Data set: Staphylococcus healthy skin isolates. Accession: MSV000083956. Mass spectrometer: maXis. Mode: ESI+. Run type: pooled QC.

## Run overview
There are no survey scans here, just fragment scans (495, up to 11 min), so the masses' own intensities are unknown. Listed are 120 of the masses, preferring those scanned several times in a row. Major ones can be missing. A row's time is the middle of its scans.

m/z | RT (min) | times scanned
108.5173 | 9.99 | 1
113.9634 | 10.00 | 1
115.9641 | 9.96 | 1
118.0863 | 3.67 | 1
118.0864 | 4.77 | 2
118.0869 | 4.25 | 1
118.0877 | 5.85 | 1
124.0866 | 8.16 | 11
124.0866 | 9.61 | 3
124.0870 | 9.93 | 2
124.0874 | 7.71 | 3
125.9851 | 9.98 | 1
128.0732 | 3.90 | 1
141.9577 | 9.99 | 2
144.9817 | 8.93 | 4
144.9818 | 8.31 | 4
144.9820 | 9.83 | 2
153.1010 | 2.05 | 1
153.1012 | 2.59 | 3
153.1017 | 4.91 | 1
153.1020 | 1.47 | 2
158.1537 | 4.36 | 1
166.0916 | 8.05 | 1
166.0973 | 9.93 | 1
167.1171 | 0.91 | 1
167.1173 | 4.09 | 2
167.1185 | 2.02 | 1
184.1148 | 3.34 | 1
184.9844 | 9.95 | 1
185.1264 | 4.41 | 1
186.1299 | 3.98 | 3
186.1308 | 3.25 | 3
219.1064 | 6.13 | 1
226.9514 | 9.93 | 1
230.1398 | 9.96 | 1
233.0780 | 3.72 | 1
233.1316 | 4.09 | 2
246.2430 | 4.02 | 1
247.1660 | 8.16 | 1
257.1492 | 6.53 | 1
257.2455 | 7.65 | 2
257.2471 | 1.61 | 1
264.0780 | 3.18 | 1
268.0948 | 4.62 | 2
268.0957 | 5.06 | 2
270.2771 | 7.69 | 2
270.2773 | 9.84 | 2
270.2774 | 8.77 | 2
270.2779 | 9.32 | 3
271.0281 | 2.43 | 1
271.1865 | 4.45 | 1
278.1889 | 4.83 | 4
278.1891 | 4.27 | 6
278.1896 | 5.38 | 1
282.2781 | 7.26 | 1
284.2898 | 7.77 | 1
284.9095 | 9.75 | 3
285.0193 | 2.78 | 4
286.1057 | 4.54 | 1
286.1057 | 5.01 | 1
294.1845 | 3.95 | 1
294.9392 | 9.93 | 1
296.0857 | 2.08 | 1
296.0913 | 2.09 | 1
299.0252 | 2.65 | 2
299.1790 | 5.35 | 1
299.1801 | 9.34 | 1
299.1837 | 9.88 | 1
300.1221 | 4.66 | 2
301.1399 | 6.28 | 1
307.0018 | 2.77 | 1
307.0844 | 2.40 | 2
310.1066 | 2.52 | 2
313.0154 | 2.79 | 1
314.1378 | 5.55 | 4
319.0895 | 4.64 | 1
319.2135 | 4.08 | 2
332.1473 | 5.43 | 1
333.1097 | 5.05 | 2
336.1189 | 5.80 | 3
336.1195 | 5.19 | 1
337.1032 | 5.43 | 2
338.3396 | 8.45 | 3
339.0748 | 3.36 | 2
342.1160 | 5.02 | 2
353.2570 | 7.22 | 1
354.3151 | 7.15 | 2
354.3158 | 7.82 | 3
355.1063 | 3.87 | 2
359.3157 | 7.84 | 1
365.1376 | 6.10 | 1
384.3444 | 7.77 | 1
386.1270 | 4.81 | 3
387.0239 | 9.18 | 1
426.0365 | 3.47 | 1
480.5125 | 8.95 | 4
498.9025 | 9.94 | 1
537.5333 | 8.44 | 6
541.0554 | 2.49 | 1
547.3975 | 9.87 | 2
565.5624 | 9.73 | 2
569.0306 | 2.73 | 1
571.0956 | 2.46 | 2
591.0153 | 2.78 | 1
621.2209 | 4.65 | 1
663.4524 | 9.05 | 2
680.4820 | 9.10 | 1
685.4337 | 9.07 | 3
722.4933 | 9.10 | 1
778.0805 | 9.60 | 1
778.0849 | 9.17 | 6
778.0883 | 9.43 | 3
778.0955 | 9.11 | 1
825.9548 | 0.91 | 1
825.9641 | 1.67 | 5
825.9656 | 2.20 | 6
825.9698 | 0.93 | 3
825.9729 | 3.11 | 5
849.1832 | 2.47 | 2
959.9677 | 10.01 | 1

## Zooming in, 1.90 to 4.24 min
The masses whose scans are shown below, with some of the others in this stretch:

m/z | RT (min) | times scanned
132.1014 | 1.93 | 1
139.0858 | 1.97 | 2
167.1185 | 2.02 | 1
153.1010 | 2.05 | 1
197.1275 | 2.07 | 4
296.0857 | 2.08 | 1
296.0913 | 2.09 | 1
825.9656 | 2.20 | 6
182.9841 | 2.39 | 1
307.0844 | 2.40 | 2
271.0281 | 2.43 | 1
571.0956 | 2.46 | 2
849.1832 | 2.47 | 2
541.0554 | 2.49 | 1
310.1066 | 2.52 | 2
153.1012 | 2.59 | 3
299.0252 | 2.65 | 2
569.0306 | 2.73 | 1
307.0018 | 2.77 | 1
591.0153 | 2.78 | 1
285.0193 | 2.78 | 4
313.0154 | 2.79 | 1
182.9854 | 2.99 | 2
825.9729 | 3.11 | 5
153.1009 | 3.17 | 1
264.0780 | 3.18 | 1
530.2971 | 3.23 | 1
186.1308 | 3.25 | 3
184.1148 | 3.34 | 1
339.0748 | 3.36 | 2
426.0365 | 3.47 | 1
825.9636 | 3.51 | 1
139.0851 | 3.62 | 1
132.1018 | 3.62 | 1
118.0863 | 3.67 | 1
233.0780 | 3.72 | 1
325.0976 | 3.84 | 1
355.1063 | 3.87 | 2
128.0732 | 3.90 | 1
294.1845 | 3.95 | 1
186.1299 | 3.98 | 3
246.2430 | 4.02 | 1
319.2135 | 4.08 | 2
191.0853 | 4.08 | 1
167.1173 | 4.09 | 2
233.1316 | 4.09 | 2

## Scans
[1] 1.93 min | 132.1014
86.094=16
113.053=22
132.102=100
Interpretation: Ion formula C6H14NO2+; adduct and structure open. A better scan would help confirm this.

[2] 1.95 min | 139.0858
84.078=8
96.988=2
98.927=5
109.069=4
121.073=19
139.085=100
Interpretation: Best ion formula, uncertain: C7H11N2O+.

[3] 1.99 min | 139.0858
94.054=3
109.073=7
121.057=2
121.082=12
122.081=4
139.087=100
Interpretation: Ion formula C7H11N2O+; adduct and structure open. A better scan would help confirm this.

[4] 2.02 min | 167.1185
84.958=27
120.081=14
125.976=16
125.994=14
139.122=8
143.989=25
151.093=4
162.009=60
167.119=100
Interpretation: Best ion formula, uncertain: C9H15N2O+. A better scan would help confirm this.

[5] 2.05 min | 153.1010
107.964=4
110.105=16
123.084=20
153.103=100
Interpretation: Best ion formula, uncertain: C8H13N2O+.

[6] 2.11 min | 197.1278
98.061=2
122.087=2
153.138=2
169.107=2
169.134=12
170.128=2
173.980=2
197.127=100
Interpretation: Best ion formula, uncertain: C10H17N2O2+. Estimated probability 0.82.
Assigned peaks: 197.127 precursor | 169.134 C9H17N2O+ (CO lost) | 153.138 C9H17N2+ (CO2 lost) | 98.061 C5H8NO+ (C5H9NO lost)

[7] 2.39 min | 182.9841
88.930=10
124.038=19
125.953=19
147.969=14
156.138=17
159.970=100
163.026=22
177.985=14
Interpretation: Likely inorganic or metal-containing ion. A better scan would help confirm this. Estimated probability 0.75.

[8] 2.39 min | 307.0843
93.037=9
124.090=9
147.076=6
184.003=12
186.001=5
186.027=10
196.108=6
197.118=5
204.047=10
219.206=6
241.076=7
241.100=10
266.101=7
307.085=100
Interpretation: Ion formula C13H15N4O3S+; adduct and structure open. A better scan would help confirm this.

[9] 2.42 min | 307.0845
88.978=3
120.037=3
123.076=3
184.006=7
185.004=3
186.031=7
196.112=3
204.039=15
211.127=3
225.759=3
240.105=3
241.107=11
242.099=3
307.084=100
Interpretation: Best ion formula, uncertain: C13H15N4O3S+. Estimated probability 0.60.
Assigned peaks: 307.084 precursor | 241.107 C13H13N4O+ (H2O2S lost) | 204.039 C9H6N3O3+ (C4H9NS lost) | 184.006 C7H6NO3S+ (C6H9N3 lost)
Possible structures for C13H14N4O3S [M+H]+ (probability): 8% C=Nc1ccc(S(=O)(=O)Nc2nc(C)cc(C)n2)cc1O (in silico) | 5% formylsulfamethin, Cc1cc(NS(=O)(=O)c2ccc(NC=O)cc2)nc(C)n1 | 4% Cc1cc(C)nc(NS(=O)(=O)c2ccc(NC=O)cc2)n1 | 83% none of these

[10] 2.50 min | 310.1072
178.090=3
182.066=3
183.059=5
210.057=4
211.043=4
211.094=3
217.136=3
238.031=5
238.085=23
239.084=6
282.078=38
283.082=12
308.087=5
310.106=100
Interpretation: Best ion formula, uncertain: C18H16NO4+. Estimated probability 0.58.
Assigned peaks: 310.106 precursor | 282.078 C16H12NO4+ (C2H4 lost) | 238.085 C15H12NO2+ (C3H4O2 lost) | 210.057 C13H8NO2+ (C5H8O2 lost)

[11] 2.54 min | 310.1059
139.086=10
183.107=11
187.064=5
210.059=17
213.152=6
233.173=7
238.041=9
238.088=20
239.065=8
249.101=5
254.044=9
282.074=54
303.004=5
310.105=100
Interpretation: C18H16NO4+; most likely C18H15NO4 as [M+H]+. No structure assigned. A better scan would help confirm this. Estimated probability 0.75.
Assigned peaks: 310.105 precursor | 282.074 C16H12NO4+ (C2H4 lost) | 254.044 C14H8NO4+ (C4H8 lost) | 238.088 C15H12NO2+ (C3H4O2 lost)

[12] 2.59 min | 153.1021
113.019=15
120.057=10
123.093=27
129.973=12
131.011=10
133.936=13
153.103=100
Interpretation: Best ion formula, uncertain: C8H13N2O+. A better scan would help confirm this.

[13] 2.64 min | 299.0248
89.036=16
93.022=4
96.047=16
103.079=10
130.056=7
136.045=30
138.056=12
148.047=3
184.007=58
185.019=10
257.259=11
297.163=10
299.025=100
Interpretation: Best ion formula, uncertain: C10H11N4O3S2+. A better scan would help confirm this. Estimated probability 0.70.
Assigned peaks: 299.025 precursor | 185.019 C7H9N2S2+ (C3H2N2O3 lost) | 184.007 C7H6NO3S+ (C3H5N3S lost) | 138.056 C7H8NO2+ (C3H3N3OS2 lost) | 89.036 C2H5N2O2+
Possible structures for C10H10N4O3S2 [M+H]+ (probability): 7% Cc1nnc(NS(=O)(=O)c2ccc(NC=O)cc2)s1 (in silico) | 3% 4-[(5-methyl-1,3,4-thiadiazol-2-yl)sulfamoyl]benzamide, Cc1nnc(NS(=O)(=O)c2ccc(C(N)=O)cc2)s1 | 90% none of these

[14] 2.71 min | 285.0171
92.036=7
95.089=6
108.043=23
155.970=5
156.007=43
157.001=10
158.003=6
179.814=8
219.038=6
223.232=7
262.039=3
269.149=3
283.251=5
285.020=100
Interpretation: Tentatively Sulfachloropyridazine, Nc1ccc(S(=O)(=O)Nc2ccc(Cl)nn2)cc1 or a related isomer (C10H9ClN4O2S, [M+H]+). Estimated probability 0.57.
Assigned peaks: 285.020 precursor | 158.003 C4H4N3O2S+ (C6H6ClN lost) | 108.043 C6H6NO+ (C4H4ClN3OS lost)
Possible structures for C10H9ClN4O2S [M+H]+ (probability): 42% Sulfachloropyridazine, Nc1ccc(S(=O)(=O)Nc2ccc(Cl)nn2)cc1 | 11% Sulfaclozine, Nc1ccc(S(=O)(=O)Nc2cncc(Cl)n2)cc1 | 47% none of these

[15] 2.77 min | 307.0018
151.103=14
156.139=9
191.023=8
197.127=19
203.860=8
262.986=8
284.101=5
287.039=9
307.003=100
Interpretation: Comes out with scan 14, and the two masses fit one molecule, C10H9ClN4O2S, as [M+H]+ there and [M+Na]+ here. So this ion is probably C10H9ClN4NaO2S+.

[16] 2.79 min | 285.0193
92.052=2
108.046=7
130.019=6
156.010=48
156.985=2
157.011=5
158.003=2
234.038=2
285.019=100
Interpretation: [M+H]+ of C10H9ClN4O2S, probably Sulfachloropyridazine, Nc1ccc(S(=O)(=O)Nc2ccc(Cl)nn2)cc1. Estimated probability 0.88. Class: Benzene and substituted derivatives.
Assigned peaks: 285.019 precursor | 158.003 C4H4N3O2S+ (C6H6ClN lost) | 156.985 C7H6ClS+ (C3H4N4O2 lost) | 156.010 C6H6NO2S+ (*S(=O)(=O)c1ccc(N)cc1)
Possible structures for C10H9ClN4O2S [M+H]+ (probability): 88% Sulfachloropyridazine, Nc1ccc(S(=O)(=O)Nc2ccc(Cl)nn2)cc1 | 4% Sulfaclozine, Nc1ccc(S(=O)(=O)Nc2cncc(Cl)n2)cc1 | 8% none of these

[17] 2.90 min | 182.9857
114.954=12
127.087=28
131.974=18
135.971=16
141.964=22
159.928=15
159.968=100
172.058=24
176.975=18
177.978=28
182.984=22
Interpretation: Likely inorganic or metal-containing ion. A better scan would help confirm this. Estimated probability 0.75.

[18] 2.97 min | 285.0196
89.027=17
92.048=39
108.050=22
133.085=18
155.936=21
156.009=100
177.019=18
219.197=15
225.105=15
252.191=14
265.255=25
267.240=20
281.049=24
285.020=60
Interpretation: Likely Sulfaclozine, Nc1ccc(S(=O)(=O)Nc2cncc(Cl)n2)cc1 or a close isomer (C10H9ClN4O2S, [M+H]+).

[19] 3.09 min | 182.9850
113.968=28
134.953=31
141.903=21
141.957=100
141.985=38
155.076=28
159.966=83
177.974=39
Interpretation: Likely inorganic or metal-containing ion. A better scan would help confirm this. Estimated probability 0.76.

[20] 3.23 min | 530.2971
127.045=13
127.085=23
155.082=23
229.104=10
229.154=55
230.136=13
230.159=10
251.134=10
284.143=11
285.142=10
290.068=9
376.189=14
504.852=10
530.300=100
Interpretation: Tentatively CCC(C)C(NC(=O)C1CCCN1C(=O)C(Cc1ccccc1)NC(=O)C1CCCN1C(=O)CN)C(=O)O or a related isomer (C27H39N5O6, [M+H]+). A better scan would help confirm this. Estimated probability 0.51.
Assigned peaks: 530.300 precursor | 284.143 C21H18N+ | 251.134 C8H19N4O5+ | 230.136 C11H20NO4+ | 229.154 C11H21N2O3+ | 229.104 C11H17O5+ | 155.082 C7H11N2O2+
Possible structures for C27H39N5O6 [M+H]+ (probability): 24% CCC(C)C(NC(=O)C1CCCN1C(=O)C(Cc1ccccc1)NC(=O)C1CCCN1C(=O)CN)C(=O)O | 14% CC(C)CC(NC(=O)C1CCCN1C(=O)C(Cc1ccccc1)NC(=O)C1CCCN1C(=O)CN)C(=O)O | 62% none of these

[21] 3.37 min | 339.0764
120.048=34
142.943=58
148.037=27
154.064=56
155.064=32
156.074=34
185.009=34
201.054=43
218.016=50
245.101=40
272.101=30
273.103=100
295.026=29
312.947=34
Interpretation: Best ion formula, uncertain: C13H15N4O5S+. A better scan would help confirm this.

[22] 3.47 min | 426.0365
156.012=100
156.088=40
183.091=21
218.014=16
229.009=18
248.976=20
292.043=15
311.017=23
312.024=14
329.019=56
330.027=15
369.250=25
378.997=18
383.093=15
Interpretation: Tentative formulas, best first: C12H17N3O10PS+, score 0.13.

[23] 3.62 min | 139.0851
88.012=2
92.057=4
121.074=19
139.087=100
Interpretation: C7H11N2O+; most likely C7H10N2O as [M+H]+. No structure assigned. A better scan would help confirm this. Estimated probability 0.85.
Assigned peaks: 139.087 precursor | 121.074 C7H9N2+ (H2O lost)
Possible structures for C7H10N2O [M+H]+ (probability): 22% (3-amino-1H-azepin-4-yl)methanol, NC1=CNC=CC=C1CO | 9% 2,3,3a,4-tetrahydro-1H-indazol-4-ol, OC1C=CC=C2NNCC21 | 8% [2-(methylamino)-3-pyridinyl]methanol, CNc1ncccc1CO | 61% none of these

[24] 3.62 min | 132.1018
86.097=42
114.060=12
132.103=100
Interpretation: C6H14NO2+; most likely C6H13NO2 as [M+H]+. No structure assigned. Estimated probability 0.98. Class: Carboxylic acids and derivatives.
Assigned peaks: 132.103 precursor | 86.097 C5H12N+ (CH2O2 lost)
Possible structures for C6H13NO2 [M+H]+ (probability): 22% Isoleucine, CCC(C)C(N)C(=O)O | 12% Leucine, CC(C)CC(N)C(=O)O | 4% Norleucine, CCCCC(N)C(=O)O | 62% none of these

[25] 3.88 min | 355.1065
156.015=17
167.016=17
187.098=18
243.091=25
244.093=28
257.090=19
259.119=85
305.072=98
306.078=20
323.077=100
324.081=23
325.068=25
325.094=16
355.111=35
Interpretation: Tentative formulas, best first: C14H19N4O5S+, score 0.11. Mass differences fit CH2O to 325.094.

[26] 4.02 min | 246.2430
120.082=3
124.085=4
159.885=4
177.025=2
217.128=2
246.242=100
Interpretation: Best ion formula, uncertain: C14H32NO2+. A better scan would help confirm this.

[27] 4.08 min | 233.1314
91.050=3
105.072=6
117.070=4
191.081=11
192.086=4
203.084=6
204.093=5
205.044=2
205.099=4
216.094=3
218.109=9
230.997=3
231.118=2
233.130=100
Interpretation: Ion formula C18H17+; adduct and structure open. A better scan would help confirm this.

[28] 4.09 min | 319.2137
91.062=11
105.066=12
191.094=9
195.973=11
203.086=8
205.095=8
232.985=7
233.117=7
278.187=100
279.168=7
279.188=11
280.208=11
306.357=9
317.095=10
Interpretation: Tentative formulas, best first: C22H27N2+, score 0.22.

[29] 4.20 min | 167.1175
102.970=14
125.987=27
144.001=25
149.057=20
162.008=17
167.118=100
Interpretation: Best ion formula, uncertain: C9H15N2O+.

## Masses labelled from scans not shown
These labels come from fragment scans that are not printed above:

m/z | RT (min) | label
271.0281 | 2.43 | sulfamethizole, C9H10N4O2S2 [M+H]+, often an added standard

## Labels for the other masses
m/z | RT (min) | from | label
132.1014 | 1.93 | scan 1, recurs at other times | probably C6H14NO2+ (perhaps background, or a peak's tail)
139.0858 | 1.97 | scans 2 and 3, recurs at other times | tentatively C7H11N2O+ (perhaps background, or a peak's tail)
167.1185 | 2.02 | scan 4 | tentatively C9H15N2O+
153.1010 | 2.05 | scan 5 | tentatively C8H13N2O+
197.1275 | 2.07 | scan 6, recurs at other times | tentatively C10H17N2O2+ (perhaps background, or a peak's tail)
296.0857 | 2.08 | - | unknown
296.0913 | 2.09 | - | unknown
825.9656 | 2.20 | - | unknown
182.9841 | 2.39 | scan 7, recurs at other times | probably an inorganic or metal-containing ion (perhaps background, or a peak's tail)
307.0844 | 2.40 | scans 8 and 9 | probably C13H15N4O3S+
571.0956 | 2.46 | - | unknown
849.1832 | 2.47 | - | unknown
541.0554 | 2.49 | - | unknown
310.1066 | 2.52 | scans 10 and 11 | probably C18H15NO4 [M+H]+
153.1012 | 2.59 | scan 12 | tentatively C8H13N2O+
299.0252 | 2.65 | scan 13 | tentatively C10H11N4O3S2+
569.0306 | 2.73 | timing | probably [2M+H]+ of the molecule that gives 285.0193 (likely Sulfachloropyridazine), often an added standard
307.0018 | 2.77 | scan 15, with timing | probably [M+Na]+ of the molecule that gives 285.0193 (likely Sulfachloropyridazine), often an added standard
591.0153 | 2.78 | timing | probably [2M+Na]+ of the molecule that gives 285.0193 (likely Sulfachloropyridazine), often an added standard
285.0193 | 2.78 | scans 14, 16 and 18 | likely Sulfachloropyridazine, C10H9ClN4O2S [M+H]+, often an added standard
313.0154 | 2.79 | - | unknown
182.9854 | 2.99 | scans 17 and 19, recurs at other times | probably an inorganic or metal-containing ion (perhaps background, or a peak's tail)
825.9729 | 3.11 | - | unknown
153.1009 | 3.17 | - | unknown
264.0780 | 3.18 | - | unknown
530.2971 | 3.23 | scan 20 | tentatively CCC(C)C(NC(=O)C1CCCN1C(=O)C(Cc1ccccc1)NC(=O)C1CCCN1C(=O)CN)C(=O)O or an isomer, C27H39N5O6 [M+H]+
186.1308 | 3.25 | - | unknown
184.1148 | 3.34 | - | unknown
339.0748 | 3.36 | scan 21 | tentatively C13H15N4O5S+
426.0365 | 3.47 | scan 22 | unknown
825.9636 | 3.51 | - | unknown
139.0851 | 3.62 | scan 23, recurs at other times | probably C7H10N2O [M+H]+ (perhaps background, or a peak's tail)
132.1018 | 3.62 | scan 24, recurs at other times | probably C6H13NO2 [M+H]+ (perhaps background, or a peak's tail)
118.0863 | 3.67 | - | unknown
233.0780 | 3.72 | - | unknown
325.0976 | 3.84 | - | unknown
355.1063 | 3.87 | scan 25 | unknown
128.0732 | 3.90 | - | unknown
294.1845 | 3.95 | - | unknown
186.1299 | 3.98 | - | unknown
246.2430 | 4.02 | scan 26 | tentatively C14H32NO2+
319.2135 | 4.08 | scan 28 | unknown
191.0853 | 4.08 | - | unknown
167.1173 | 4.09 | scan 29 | tentatively C9H15N2O+
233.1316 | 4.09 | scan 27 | probably C18H17+

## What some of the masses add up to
- At 2.78 min, 4 masses probably come from one molecule, likely Sulfachloropyridazine (C10H9ClN4O2S), often an added standard: 285.0193 [M+H]+, 307.0018 [M+Na]+, 569.0306 [2M+H]+ and 591.0153 [2M+Na]+.